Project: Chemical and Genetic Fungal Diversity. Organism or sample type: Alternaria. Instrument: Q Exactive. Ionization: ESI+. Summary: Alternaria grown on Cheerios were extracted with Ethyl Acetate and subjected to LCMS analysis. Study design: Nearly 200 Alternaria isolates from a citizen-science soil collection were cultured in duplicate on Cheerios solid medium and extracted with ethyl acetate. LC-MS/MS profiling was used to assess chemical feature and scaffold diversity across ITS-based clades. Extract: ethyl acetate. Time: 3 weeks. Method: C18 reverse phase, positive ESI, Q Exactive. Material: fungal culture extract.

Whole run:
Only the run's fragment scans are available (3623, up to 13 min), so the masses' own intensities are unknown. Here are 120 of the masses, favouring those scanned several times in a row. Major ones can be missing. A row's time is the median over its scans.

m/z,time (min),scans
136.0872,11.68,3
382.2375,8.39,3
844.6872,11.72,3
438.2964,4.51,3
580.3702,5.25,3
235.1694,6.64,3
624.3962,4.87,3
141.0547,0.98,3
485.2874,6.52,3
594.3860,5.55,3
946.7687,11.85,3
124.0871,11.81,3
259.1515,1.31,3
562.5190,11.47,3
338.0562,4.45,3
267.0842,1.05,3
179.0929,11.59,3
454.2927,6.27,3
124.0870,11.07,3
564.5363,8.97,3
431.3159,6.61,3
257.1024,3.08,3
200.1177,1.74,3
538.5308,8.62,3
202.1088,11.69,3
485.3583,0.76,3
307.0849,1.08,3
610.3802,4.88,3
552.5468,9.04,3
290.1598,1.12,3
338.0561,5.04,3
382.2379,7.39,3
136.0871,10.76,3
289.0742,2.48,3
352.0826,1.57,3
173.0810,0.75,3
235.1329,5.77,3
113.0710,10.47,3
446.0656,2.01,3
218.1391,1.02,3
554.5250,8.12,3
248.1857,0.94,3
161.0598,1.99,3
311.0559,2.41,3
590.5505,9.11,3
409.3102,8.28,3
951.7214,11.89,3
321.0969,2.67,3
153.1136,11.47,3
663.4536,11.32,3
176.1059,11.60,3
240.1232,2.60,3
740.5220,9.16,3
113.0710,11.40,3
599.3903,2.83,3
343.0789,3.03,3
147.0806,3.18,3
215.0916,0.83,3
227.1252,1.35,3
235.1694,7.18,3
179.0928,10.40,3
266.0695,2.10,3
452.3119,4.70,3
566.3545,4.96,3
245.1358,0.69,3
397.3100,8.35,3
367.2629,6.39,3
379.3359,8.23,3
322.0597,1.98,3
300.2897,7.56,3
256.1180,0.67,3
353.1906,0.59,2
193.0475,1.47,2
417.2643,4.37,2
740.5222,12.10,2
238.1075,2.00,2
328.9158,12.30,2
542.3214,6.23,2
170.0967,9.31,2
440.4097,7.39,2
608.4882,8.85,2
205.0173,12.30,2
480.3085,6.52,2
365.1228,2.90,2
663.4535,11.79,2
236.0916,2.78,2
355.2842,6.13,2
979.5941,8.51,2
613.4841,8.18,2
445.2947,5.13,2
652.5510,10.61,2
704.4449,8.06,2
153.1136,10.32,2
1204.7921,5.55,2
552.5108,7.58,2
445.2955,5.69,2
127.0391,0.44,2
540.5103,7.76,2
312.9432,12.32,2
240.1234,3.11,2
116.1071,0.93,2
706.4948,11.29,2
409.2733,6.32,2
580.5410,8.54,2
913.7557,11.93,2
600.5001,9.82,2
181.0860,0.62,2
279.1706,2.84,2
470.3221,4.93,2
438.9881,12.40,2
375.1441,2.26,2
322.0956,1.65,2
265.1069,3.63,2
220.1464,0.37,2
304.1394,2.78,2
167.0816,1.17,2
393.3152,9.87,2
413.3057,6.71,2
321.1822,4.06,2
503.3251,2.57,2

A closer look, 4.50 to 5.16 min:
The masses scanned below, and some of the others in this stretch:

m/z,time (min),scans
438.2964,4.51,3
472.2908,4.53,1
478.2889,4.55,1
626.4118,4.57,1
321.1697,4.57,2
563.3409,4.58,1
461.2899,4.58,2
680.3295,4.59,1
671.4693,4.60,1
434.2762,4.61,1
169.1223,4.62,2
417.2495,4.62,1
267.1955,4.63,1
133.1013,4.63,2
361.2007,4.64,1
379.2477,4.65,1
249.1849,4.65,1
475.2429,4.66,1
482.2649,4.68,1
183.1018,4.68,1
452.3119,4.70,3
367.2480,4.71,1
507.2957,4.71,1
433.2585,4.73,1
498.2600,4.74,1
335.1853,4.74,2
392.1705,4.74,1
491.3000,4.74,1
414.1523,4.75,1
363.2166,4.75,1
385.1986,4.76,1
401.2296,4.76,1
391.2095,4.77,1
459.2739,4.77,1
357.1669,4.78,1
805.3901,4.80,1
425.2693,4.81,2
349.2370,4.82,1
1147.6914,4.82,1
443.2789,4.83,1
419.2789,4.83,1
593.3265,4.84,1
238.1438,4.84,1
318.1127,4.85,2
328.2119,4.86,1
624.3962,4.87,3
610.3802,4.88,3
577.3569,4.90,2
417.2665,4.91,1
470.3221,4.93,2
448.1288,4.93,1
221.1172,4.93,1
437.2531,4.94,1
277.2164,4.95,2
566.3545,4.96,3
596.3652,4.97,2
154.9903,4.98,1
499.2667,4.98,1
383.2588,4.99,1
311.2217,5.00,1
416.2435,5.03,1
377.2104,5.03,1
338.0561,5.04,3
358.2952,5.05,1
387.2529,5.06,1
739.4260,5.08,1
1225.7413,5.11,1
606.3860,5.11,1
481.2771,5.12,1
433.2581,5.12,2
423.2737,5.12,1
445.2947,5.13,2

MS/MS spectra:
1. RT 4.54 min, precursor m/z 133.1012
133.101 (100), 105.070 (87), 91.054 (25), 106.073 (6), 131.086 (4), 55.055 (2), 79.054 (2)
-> Composition C10H13+; not identified further.
Peaks: 133.101: C10H13+ precursor | 105.070: C8H9+ | 91.054: C7H7+

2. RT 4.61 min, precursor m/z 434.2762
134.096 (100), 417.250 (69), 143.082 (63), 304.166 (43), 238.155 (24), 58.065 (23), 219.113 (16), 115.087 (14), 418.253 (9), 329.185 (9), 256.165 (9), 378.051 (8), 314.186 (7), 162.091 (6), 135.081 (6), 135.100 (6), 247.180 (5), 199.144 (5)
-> Ion C22H36N5O4+, likely [M+NH4]+ of C22H32N4O4; structure open. Likely class: Carboxylic acids and derivatives.
Peaks: 417.250: C22H33N4O4+ | 314.186: C18H24N3O2+ | 304.166: C16H22N3O3+ | 256.165: C12H22N3O3+ | 247.180: C15H23N2O+ | 238.155: C12H20N3O2+ | 219.113: C12H15N2O2+ | 199.144: C10H19N2O2+ | 162.091: C10H12NO+ | 143.082: C6H11N2O2+ | 135.081: C9H11O+ | 134.096: C9H12N+ | 115.087: C5H11N2O+ | 58.065: C3H8N+

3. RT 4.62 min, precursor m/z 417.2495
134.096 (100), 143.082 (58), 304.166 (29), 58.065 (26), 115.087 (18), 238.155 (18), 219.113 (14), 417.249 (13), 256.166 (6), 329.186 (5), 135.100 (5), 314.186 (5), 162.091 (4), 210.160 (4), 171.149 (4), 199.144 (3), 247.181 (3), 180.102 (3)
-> Comes out with scan 2, and together they fit one molecule, C22H32N4O4, as [M+NH4]+ there and [M+H]+ here. So this ion is probably C22H33N4O4+.
Peaks: 417.249: C22H33N4O4+ precursor | 329.186: C19H25N2O3+ | 314.186: C18H24N3O2+ | 304.166: C16H22N3O3+ | 256.166: C12H22N3O3+ | 238.155: C12H20N3O2+ | 219.113: C12H15N2O2+ | 210.160: C11H20N3O+ | 162.091: C10H12NO+ | 143.082: C6H11N2O2+ | 134.096: C9H12N+ | 115.087: C5H11N2O+ | 58.065: C3H8N+
Possible structures for C22H32N4O4 [M+H]+ (probability): CC(C)CC1N=C(O)C(C)N(C)C(=O)CN=C(O)C(Cc2ccccc2)N(C)C1=O, p=14% | CC(C)CC1NC(=O)C(Cc2ccccc2)N(C)C(=O)CNC(=O)C(C)N(C)C1=O (in silico), p=3% | something else, p=83%

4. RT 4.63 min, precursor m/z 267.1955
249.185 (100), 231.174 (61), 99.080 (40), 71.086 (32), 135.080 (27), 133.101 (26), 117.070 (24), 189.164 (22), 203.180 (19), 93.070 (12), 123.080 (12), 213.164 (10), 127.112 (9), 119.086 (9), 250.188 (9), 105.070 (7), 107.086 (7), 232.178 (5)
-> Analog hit: FA 18:2;O | [M+H]+ | delta -30.0470 | -C2H6. That gives C16H26O3 ([M+H]+). Treat the relationship as a lead only.
Peaks: 249.185: C16H25O2+ | 231.174: C16H23O+ | 213.164: C16H21+ | 203.180: C15H23+ | 135.080: C9H11O+ | 133.101: C10H13+ | 127.112: C8H15O+ | 123.080: C8H11O+ | 119.086: C9H11+ | 117.070: C9H9+ | 107.086: C8H11+ | 105.070: C8H9+ | 99.080: C6H11O+ | 93.070: C7H9+

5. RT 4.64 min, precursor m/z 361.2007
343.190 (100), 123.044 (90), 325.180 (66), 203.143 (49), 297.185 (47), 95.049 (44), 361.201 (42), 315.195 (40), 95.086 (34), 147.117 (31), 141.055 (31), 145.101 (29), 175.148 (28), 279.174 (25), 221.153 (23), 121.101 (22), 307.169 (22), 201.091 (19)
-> Composition C21H29O5+; not identified further. Likely class: Prenol lipids.
Peaks: 361.201: C21H29O5+ precursor | 343.190: C21H27O4+ | 325.180: C21H25O3+ | 315.195: C20H27O3+ | 307.169: C21H23O2+ | 297.185: C20H25O2+ | 279.174: C20H23O+ | 221.153: C14H21O2+ | 203.143: C14H19O+ | 201.091: C13H13O2+ | 175.148: C13H19+ | 147.117: C11H15+ | 145.101: C11H13+ | 141.055: C7H9O3+ | 123.044: C7H7O2+ | 95.086: C7H11+ | 95.049: C6H7O+

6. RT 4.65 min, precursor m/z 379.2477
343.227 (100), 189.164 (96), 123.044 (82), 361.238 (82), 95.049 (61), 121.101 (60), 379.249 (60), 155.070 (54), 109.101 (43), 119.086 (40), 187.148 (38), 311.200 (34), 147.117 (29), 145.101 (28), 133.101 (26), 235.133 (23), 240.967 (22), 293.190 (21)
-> Composition C22H35O5+; not identified further. Likely class: Prenol lipids.
Peaks: 379.249: C22H35O5+ precursor | 361.238: C22H33O4+ | 343.227: C22H31O3+ | 311.200: C21H27O2+ | 293.190: C21H25O+ | 235.133: C14H19O3+ | 189.164: C14H21+ | 187.148: C14H19+ | 155.070: C8H11O3+ | 147.117: C11H15+ | 145.101: C11H13+ | 133.101: C10H13+ | 123.044: C7H7O2+ | 119.086: C9H11+ | 109.101: C8H13+ | 95.049: C6H7O+

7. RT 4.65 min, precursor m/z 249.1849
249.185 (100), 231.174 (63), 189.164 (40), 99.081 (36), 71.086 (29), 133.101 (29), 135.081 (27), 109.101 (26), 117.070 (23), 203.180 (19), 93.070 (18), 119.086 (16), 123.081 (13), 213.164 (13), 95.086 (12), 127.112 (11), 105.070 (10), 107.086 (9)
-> Comes out with scan 4, and together they fit one molecule, C16H26O3, as [M+H]+ there and [M+H-H2O]+ here. So this ion is probably C16H25O2+.
Peaks: 249.185: C16H25O2+ precursor | 231.174: C16H23O+ | 213.164: C16H21+ | 203.180: C15H23+ | 189.164: C14H21+ | 135.081: C9H11O+ | 133.101: C10H13+ | 127.112: C8H15O+ | 123.081: C8H11O+ | 119.086: C9H11+ | 117.070: C9H9+ | 109.101: C8H13+ | 107.086: C8H11+ | 105.070: C8H9+ | 99.081: C6H11O+ | 95.086: C7H11+ | 93.070: C7H9+ | 71.086: C5H11+

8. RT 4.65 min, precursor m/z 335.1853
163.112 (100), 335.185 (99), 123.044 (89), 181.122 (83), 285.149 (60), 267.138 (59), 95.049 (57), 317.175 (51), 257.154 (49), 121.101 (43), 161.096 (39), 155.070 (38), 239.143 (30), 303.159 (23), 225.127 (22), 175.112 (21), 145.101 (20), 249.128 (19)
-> Composition C19H27O5+; not identified further.
Peaks: 335.185: C19H27O5+ precursor | 317.175: C19H25O4+ | 303.159: C18H23O4+ | 285.149: C18H21O3+ | 267.138: C18H19O2+ | 257.154: C17H21O2+ | 249.128: C18H17O+ | 239.143: C17H19O+ | 225.127: C16H17O+ | 181.122: C11H17O2+ | 175.112: C12H15O+ | 163.112: C11H15O+ | 161.096: C11H13O+ | 155.070: C8H11O3+ | 145.101: C11H13+ | 123.044: C7H7O2+ | 95.049: C6H7O+

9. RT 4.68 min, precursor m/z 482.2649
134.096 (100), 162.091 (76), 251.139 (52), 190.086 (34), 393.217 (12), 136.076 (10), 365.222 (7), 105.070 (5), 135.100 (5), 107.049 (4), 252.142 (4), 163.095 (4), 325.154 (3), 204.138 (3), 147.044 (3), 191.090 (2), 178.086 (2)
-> Ion C27H36N3O5+, likely [M+H]+ of C27H35N3O5; structure open. Likely class: Carboxylic acids and derivatives.
Peaks: 393.217: C24H29N2O3+ | 365.222: C23H29N2O2+ | 251.139: C13H19N2O3+ | 190.086: C11H12NO2+ | 162.091: C10H12NO+ | 136.076: C8H10NO+ | 134.096: C9H12N+ | 107.049: C7H7O+ | 105.070: C8H9+

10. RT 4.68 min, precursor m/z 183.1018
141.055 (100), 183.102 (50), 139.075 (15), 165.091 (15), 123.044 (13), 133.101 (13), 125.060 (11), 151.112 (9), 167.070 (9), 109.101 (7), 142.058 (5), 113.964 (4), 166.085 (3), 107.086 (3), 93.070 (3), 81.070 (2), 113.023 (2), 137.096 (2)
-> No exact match. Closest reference: 2-Methyl-5-(prop-1-en-2-yl)cyclohex-3-enone, C=C(C)C1C=CC(C)C(=O)C1 ([M+H]+ 151.1117), shifted by +31.9898 (+O2). That gives C10H14O3 ([M+H]+). The link is tentative.
Peaks: 183.102: C10H15O3+ precursor | 165.091: C10H13O2+ | 141.055: C7H9O3+ | 139.075: C8H11O2+ | 125.060: C7H9O2+ | 123.044: C7H7O2+ | 109.101: C8H13+ | 107.086: C8H11+ | 93.070: C7H9+ | 81.070: C6H9+

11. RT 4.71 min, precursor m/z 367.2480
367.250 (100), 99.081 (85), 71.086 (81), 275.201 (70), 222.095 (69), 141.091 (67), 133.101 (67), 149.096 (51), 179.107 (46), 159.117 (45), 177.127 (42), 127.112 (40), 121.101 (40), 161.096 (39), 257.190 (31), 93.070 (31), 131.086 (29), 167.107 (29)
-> Composition C21H35O5+; not identified further.
Peaks: 367.250: C21H35O5+ precursor | 275.201: C18H27O2+ | 257.190: C18H25O+ | 179.107: C11H15O2+ | 177.127: C12H17O+ | 167.107: C10H15O2+ | 161.096: C11H13O+ | 159.117: C12H15+ | 149.096: C10H13O+ | 141.091: C8H13O2+ | 133.101: C10H13+ | 131.086: C10H11+ | 127.112: C8H15O+ | 99.081: C6H11O+ | 93.070: C7H9+ | 71.086: C5H11+

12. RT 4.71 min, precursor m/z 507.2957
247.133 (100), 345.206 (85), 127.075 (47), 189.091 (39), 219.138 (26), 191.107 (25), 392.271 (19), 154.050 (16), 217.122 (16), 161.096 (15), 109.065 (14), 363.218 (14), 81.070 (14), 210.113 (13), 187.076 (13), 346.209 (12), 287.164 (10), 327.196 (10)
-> Composition C28H43O8+; not identified further.
Peaks: 392.271: C27H36O2+• | 363.218: C21H31O5+ | 345.206: C21H29O4+ | 327.196: C21H27O3+ | 287.164: C18H23O3+ | 247.133: C15H19O3+ | 219.138: C14H19O2+ | 217.122: C14H17O2+ | 191.107: C12H15O2+ | 189.091: C12H13O2+ | 187.076: C12H11O2+ | 161.096: C11H13O+ | 127.075: C7H11O2+ | 109.065: C7H9O+ | 81.070: C6H9+

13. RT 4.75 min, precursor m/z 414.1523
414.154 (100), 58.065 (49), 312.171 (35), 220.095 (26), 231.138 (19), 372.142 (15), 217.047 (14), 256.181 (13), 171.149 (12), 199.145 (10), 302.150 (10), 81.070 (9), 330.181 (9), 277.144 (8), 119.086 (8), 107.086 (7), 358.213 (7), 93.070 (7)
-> Ion C20H25NNaO7+, likely [M+Na]+ of C20H25NO7; structure open. This ion alone may not settle the call.
Peaks: 414.154: C20H25NNaO7+ precursor | 372.142: C18H23NNaO6+ | 312.171: C18H25NaO3+• | 302.150: C16H23NaO4+• | 277.144: C16H21O4+ | 231.138: C15H19O2+ | 220.095: C10H15NNaO3+ | 217.047: C10H10NaO4+ | 119.086: C9H11+ | 107.086: C8H11+ | 93.070: C7H9+ | 81.070: C6H9+ | 58.065: C3H8N+

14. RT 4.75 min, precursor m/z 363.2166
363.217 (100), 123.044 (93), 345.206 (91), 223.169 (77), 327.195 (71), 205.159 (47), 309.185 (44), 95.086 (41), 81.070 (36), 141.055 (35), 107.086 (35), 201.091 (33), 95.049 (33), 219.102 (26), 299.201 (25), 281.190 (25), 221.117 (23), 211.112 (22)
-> Composition C21H31O5+; not identified further. Likely class: Prenol lipids.
Peaks: 363.217: C21H31O5+ precursor | 345.206: C21H29O4+ | 327.195: C21H27O3+ | 309.185: C21H25O2+ | 299.201: C20H27O2+ | 281.190: C20H25O+ | 223.169: C14H23O2+ | 221.117: C13H17O3+ | 219.102: C13H15O3+ | 205.159: C14H21O+ | 201.091: C13H13O2+ | 141.055: C7H9O3+ | 123.044: C7H7O2+ | 107.086: C8H11+ | 95.086: C7H11+ | 95.049: C6H7O+ | 81.070: C6H9+

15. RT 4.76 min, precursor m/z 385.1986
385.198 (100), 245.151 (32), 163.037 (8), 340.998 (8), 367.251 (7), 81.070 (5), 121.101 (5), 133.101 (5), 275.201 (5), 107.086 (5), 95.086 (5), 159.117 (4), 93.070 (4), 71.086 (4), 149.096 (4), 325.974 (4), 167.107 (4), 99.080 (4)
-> Ion C21H30NaO5+, likely [M+Na]+ of C21H30O5; structure open.
Peaks: 385.198: C21H30NaO5+ precursor | 275.201: C18H27O2+ | 245.151: C14H22NaO2+ | 167.107: C10H15O2+ | 163.037: C7H8NaO3+ | 159.117: C12H15+ | 149.096: C10H13O+ | 133.101: C10H13+ | 107.086: C8H11+ | 99.080: C6H11O+ | 95.086: C7H11+ | 93.070: C7H9+ | 81.070: C6H9+ | 71.086: C5H11+

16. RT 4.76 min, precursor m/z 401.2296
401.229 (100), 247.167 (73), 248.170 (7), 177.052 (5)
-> Ion C22H34NaO5+, likely [M+Na]+ of C22H34O5; structure open. Likely class: Prenol lipids.
Peaks: 401.229: C22H34NaO5+ precursor | 247.167: C14H24NaO2+ | 177.052: C8H10NaO3+
Possible structures for C22H34O5 [M+Na]+ (probability): Tricycloalternarene 7b, COC1CCC2=C(CC3C(C(C)CCC(O)C(C)(C)O)=CCC3(C)O2)C1=O, p=9% | Tricycloalternarene 7a, COC1CCC(=O)C2=C1OC1(C)CC=C(C(C)CCC(O)C(C)(C)O)C1C2, p=7% | something else, p=84%

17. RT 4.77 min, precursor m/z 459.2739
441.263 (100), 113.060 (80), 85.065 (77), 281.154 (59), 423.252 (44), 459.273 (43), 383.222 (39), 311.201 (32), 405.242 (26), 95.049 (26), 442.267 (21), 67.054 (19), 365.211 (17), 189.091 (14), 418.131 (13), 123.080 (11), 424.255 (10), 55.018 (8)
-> Composition C27H39O6+; not identified further.
Peaks: 459.273: C27H39O6+ precursor | 441.263: C27H37O5+ | 423.252: C27H35O4+ | 405.242: C27H33O3+ | 383.222: C24H31O4+ | 365.211: C24H29O3+ | 311.201: C21H27O2+ | 281.154: C19H21O2+ | 189.091: C12H13O2+ | 123.080: C8H11O+ | 113.060: C6H9O2+ | 95.049: C6H7O+ | 85.065: C5H9O+ | 67.054: C5H7+ | 55.018: C3H3O+

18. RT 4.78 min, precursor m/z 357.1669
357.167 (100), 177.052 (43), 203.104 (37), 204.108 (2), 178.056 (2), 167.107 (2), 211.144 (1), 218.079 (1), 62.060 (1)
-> Ion C19H26NaO5+, likely [M+Na]+ of C19H26O5; structure open.
Peaks: 357.167: C19H26NaO5+ precursor | 203.104: C11H16NaO2+ | 177.052: C8H10NaO3+

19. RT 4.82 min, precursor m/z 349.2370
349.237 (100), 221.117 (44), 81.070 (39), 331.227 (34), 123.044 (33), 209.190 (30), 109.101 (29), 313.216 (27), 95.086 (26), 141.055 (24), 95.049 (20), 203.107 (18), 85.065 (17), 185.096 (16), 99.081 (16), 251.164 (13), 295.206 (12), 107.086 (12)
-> Composition C21H33O4+; not identified further.
Peaks: 349.237: C21H33O4+ precursor | 331.227: C21H31O3+ | 313.216: C21H29O2+ | 295.206: C21H27O+ | 251.164: C15H23O3+ | 221.117: C13H17O3+ | 209.190: C14H25O+ | 203.107: C13H15O2+ | 185.096: C13H13O+ | 141.055: C7H9O3+ | 123.044: C7H7O2+ | 109.101: C8H13+ | 107.086: C8H11+ | 99.081: C6H11O+ | 95.086: C7H11+ | 95.049: C6H7O+ | 85.065: C5H9O+ | 81.070: C6H9+

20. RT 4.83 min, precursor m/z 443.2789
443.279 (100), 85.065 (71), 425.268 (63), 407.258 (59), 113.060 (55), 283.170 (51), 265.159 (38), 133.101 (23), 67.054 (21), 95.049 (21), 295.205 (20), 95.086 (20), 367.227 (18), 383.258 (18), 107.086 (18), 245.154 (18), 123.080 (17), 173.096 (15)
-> Composition C27H39O5+; not identified further.
Peaks: 443.279: C27H39O5+ precursor | 425.268: C27H37O4+ | 407.258: C27H35O3+ | 383.258: C25H35O3+ | 367.227: C24H31O3+ | 295.205: C21H27O+ | 283.170: C19H23O2+ | 265.159: C19H21O+ | 245.154: C16H21O2+ | 173.096: C12H13O+ | 133.101: C10H13+ | 123.080: C8H11O+ | 113.060: C6H9O2+ | 107.086: C8H11+ | 95.086: C7H11+ | 95.049: C6H7O+ | 85.065: C5H9O+ | 67.054: C5H7+

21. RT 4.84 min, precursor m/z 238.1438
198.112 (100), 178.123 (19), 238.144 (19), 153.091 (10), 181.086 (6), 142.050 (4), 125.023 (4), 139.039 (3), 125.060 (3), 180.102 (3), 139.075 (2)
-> Composition C13H20NO3+; not identified further.
Peaks: 238.144: C13H20NO3+ precursor | 198.112: C10H16NO3+ | 181.086: C10H13O3+ | 178.123: C11H16NO+ | 153.091: C9H13O2+ | 142.050: C6H8NO3+ | 125.023: C6H5O3+

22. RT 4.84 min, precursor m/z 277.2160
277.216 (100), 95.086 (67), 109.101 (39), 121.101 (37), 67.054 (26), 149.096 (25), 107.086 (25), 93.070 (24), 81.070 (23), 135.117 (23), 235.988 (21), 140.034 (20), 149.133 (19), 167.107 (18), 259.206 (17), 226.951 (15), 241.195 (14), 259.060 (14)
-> Composition C18H29O2+; not identified further. Likely class: Fatty Acyls. May be an in-source fragment.
Peaks: 277.216: C18H29O2+ precursor | 259.206: C18H27O+ | 241.195: C18H25+ | 167.107: C10H15O2+ | 149.133: C11H17+ | 149.096: C10H13O+ | 135.117: C10H15+ | 109.101: C8H13+ | 107.086: C8H11+ | 95.086: C7H11+ | 93.070: C7H9+ | 81.070: C6H9+ | 67.054: C5H7+

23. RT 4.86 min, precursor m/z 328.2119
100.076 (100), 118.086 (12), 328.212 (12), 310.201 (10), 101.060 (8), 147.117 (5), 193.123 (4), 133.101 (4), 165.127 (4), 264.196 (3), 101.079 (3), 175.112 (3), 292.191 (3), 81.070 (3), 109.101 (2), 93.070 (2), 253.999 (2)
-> Composition C17H30NO5+; not identified further.
Peaks: 328.212: C17H30NO5+ precursor | 310.201: C17H28NO4+ | 193.123: C12H17O2+ | 147.117: C11H15+ | 118.086: C5H12NO2+ | 101.060: C5H9O2+ | 100.076: C5H10NO+

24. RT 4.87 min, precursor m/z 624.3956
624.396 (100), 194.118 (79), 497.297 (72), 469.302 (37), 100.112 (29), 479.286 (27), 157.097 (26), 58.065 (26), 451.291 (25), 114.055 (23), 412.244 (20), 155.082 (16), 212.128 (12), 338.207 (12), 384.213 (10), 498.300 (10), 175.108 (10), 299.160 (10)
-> Ion C31H54N5O8+, likely [M+H]+ of C31H53N5O8; structure open. Likely class: Peptidomimetics.
Peaks: 624.396: C31H54N5O8+ precursor | 497.297: C24H41N4O7+ | 479.286: C24H39N4O6+ | 469.302: C23H41N4O6+ | 451.291: C23H39N4O5+ | 412.244: C20H34N3O6+ | 384.213: C18H30N3O6+ | 338.207: C17H28N3O4+ | 299.160: C14H23N2O5+ | 212.128: C11H18NO3+ | 194.118: C11H16NO2+ | 175.108: C7H15N2O3+ | 157.097: C7H13N2O2+ | 155.082: C7H11N2O2+ | 114.055: C5H8NO2+ | 100.112: C6H14N+ | 58.065: C3H8N+

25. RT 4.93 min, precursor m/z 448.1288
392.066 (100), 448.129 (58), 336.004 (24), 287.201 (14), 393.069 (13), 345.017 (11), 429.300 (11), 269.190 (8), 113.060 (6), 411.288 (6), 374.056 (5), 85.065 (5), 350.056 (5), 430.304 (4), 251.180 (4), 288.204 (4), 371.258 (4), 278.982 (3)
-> Likely metal adduct ion.

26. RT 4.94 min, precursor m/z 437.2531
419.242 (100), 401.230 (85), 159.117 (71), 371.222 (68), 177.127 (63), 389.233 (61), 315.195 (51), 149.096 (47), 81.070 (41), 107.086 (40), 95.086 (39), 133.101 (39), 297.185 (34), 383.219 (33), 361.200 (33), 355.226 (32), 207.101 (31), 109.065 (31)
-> Precursor loses H2O to 419.242. By mass alone: 159.117 C12H15+, 149.096 C10H13O+, 133.101 C10H13+, 109.065 C7H9O+, 107.086 C8H11+, 95.086 C7H11+, 81.070 C6H9+.

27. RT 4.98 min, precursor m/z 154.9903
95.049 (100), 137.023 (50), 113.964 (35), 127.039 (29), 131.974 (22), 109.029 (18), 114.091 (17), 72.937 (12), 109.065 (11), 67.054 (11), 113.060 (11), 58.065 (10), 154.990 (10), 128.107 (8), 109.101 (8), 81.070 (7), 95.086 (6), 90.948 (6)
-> Probably not a sample metabolite as such: iron adduct ion, FeC4H7N2O+. A better scan would help confirm this.

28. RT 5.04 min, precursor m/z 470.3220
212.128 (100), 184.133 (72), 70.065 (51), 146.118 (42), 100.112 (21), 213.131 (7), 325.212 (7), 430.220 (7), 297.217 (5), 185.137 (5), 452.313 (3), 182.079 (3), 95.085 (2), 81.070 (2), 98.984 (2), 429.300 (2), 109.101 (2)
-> Ion C24H44N3O6+, likely [M+H]+ of C24H43N3O6; structure open. Likely class: Carboxylic acids and derivatives.
Peaks: 325.212: C17H29N2O4+ | 297.217: C16H29N2O3+ | 212.128: C11H18NO3+ | 184.133: C10H18NO2+ | 146.118: C7H16NO2+ | 100.112: C6H14N+ | 70.065: C4H8N+

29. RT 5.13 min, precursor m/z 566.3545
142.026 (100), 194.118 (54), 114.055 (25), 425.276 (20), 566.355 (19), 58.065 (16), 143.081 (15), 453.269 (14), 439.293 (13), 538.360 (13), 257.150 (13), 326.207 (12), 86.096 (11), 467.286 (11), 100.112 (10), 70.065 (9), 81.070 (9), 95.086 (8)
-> [M+H]+ of C28H47N5O7; a weak lead is CCC1NC(=O)C2CCCN2C(=O)C(CC(C)C)OC(=O)CCNC(=O)C(C)N(C)C(=O)C(C(C)C)N(C)C1=O or something close to it. Likely class: Peptidomimetics.
Peaks: 566.355: C28H48N5O7+ precursor | 538.360: C27H48N5O6+ | 467.286: C23H39N4O6+ | 453.269: C22H37N4O6+ | 425.276: C21H37N4O5+ | 326.207: C16H28N3O4+ | 257.150: C12H21N2O4+ | 194.118: C11H16NO2+ | 143.081: C6H11N2O2+ | 142.026: C6H6O4+• | 114.055: C5H8NO2+ | 100.112: C6H14N+ | 95.086: C7H11+ | 86.096: C5H12N+ | 81.070: C6H9+ | 70.065: C4H8N+ | 58.065: C3H8N+

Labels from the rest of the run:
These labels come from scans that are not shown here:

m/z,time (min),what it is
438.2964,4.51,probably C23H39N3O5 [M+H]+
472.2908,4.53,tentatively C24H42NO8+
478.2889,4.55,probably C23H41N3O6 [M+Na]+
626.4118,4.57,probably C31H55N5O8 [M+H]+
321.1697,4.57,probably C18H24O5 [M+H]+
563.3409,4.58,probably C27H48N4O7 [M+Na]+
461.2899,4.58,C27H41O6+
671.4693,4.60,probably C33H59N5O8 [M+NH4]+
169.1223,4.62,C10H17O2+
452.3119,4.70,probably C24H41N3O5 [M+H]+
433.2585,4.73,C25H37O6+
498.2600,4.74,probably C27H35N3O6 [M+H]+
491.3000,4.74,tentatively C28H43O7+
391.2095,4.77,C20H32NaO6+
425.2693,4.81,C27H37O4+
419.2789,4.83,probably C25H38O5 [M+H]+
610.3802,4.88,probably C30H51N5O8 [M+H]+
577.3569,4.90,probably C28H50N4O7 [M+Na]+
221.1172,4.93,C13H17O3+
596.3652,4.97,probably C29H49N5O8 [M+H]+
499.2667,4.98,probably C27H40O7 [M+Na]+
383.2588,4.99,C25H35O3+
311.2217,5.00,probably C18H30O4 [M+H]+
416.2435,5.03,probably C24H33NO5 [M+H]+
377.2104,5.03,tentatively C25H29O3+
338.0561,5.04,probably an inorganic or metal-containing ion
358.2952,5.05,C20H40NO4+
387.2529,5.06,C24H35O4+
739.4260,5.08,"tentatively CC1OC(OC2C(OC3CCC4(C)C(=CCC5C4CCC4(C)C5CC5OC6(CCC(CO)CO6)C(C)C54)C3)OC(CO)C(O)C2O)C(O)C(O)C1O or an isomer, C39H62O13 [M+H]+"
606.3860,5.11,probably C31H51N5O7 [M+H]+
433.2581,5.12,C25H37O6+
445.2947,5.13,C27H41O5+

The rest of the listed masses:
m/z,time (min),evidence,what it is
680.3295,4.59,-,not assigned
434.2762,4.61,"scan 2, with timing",probably [M+NH4]+ of the molecule that gives 417.2495 (C22H32N4O4)
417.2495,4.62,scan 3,probably C22H32N4O4 [M+H]+
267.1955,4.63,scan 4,probably C16H26O3 [M+H]+
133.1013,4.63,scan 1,C10H13+
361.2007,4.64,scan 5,C21H29O5+
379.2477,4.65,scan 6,C22H35O5+
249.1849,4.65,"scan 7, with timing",probably [M+H-H2O]+ of the molecule that gives 267.1955 (C16H26O3)
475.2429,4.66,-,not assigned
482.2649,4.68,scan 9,probably C27H35N3O5 [M+H]+
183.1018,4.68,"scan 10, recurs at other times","probably C10H14O3 [M+H]+ (perhaps background, or a peak's tail)"
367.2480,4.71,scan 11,C21H35O5+
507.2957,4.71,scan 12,C28H43O8+
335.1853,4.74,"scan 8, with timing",probably [M+H]+ of the molecule that gives 357.1669 (C19H26O5)
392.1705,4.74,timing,probably [M+H]+ of the molecule that gives 414.1523 (C20H25NO7)
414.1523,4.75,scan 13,probably C20H25NO7 [M+Na]+
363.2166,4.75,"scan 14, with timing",probably [M+H]+ of the molecule that gives 385.1986 (C21H30O5)
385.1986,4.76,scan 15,probably C21H30O5 [M+Na]+
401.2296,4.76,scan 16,probably C22H34O5 [M+Na]+
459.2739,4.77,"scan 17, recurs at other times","C27H39O6+ (perhaps background, or a peak's tail)"
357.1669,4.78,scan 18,probably C19H26O5 [M+Na]+
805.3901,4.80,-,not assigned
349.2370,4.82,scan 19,C21H33O4+
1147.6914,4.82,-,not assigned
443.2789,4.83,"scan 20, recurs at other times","C27H39O5+ (perhaps background, or a peak's tail)"
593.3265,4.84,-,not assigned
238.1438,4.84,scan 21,C13H20NO3+
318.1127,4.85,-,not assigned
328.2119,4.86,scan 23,C17H30NO5+
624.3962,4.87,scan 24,probably C31H53N5O8 [M+H]+
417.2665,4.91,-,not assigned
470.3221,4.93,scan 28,probably C24H43N3O6 [M+H]+
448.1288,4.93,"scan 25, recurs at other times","probably a metal adduct ion (perhaps background, or a peak's tail)"
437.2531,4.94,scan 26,not assigned
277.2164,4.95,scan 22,C18H29O2+
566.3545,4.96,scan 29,"tentatively CCC1NC(=O)C2CCCN2C(=O)C(CC(C)C)OC(=O)CCNC(=O)C(C)N(C)C(=O)C(C(C)C)N(C)C1=O or an isomer, C28H47N5O7 [M+H]+"
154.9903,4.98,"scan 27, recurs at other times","probably an iron adduct ion (perhaps background, or a peak's tail)"
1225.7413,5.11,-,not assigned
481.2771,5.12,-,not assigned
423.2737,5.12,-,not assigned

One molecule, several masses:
- At 4.62 min, 2 masses probably come from one molecule, C22H32N4O4: 417.2495 [M+H]+ and 434.2762 [M+NH4]+.
- At 4.63 min, 2 masses probably come from one molecule, C16H26O3: 267.1955 [M+H]+ and 249.1849 [M+H-H2O]+.
- At 4.75 min, 2 masses probably come from one molecule, C20H25NO7: 414.1523 [M+Na]+ and 392.1705 [M+H]+.
- At 4.76 min, 2 masses probably come from one molecule, C21H30O5: 385.1986 [M+Na]+ and 363.2166 [M+H]+.
- At 4.78 min, 2 masses probably come from one molecule, C19H26O5: 357.1669 [M+Na]+ and 335.1853 [M+H]+.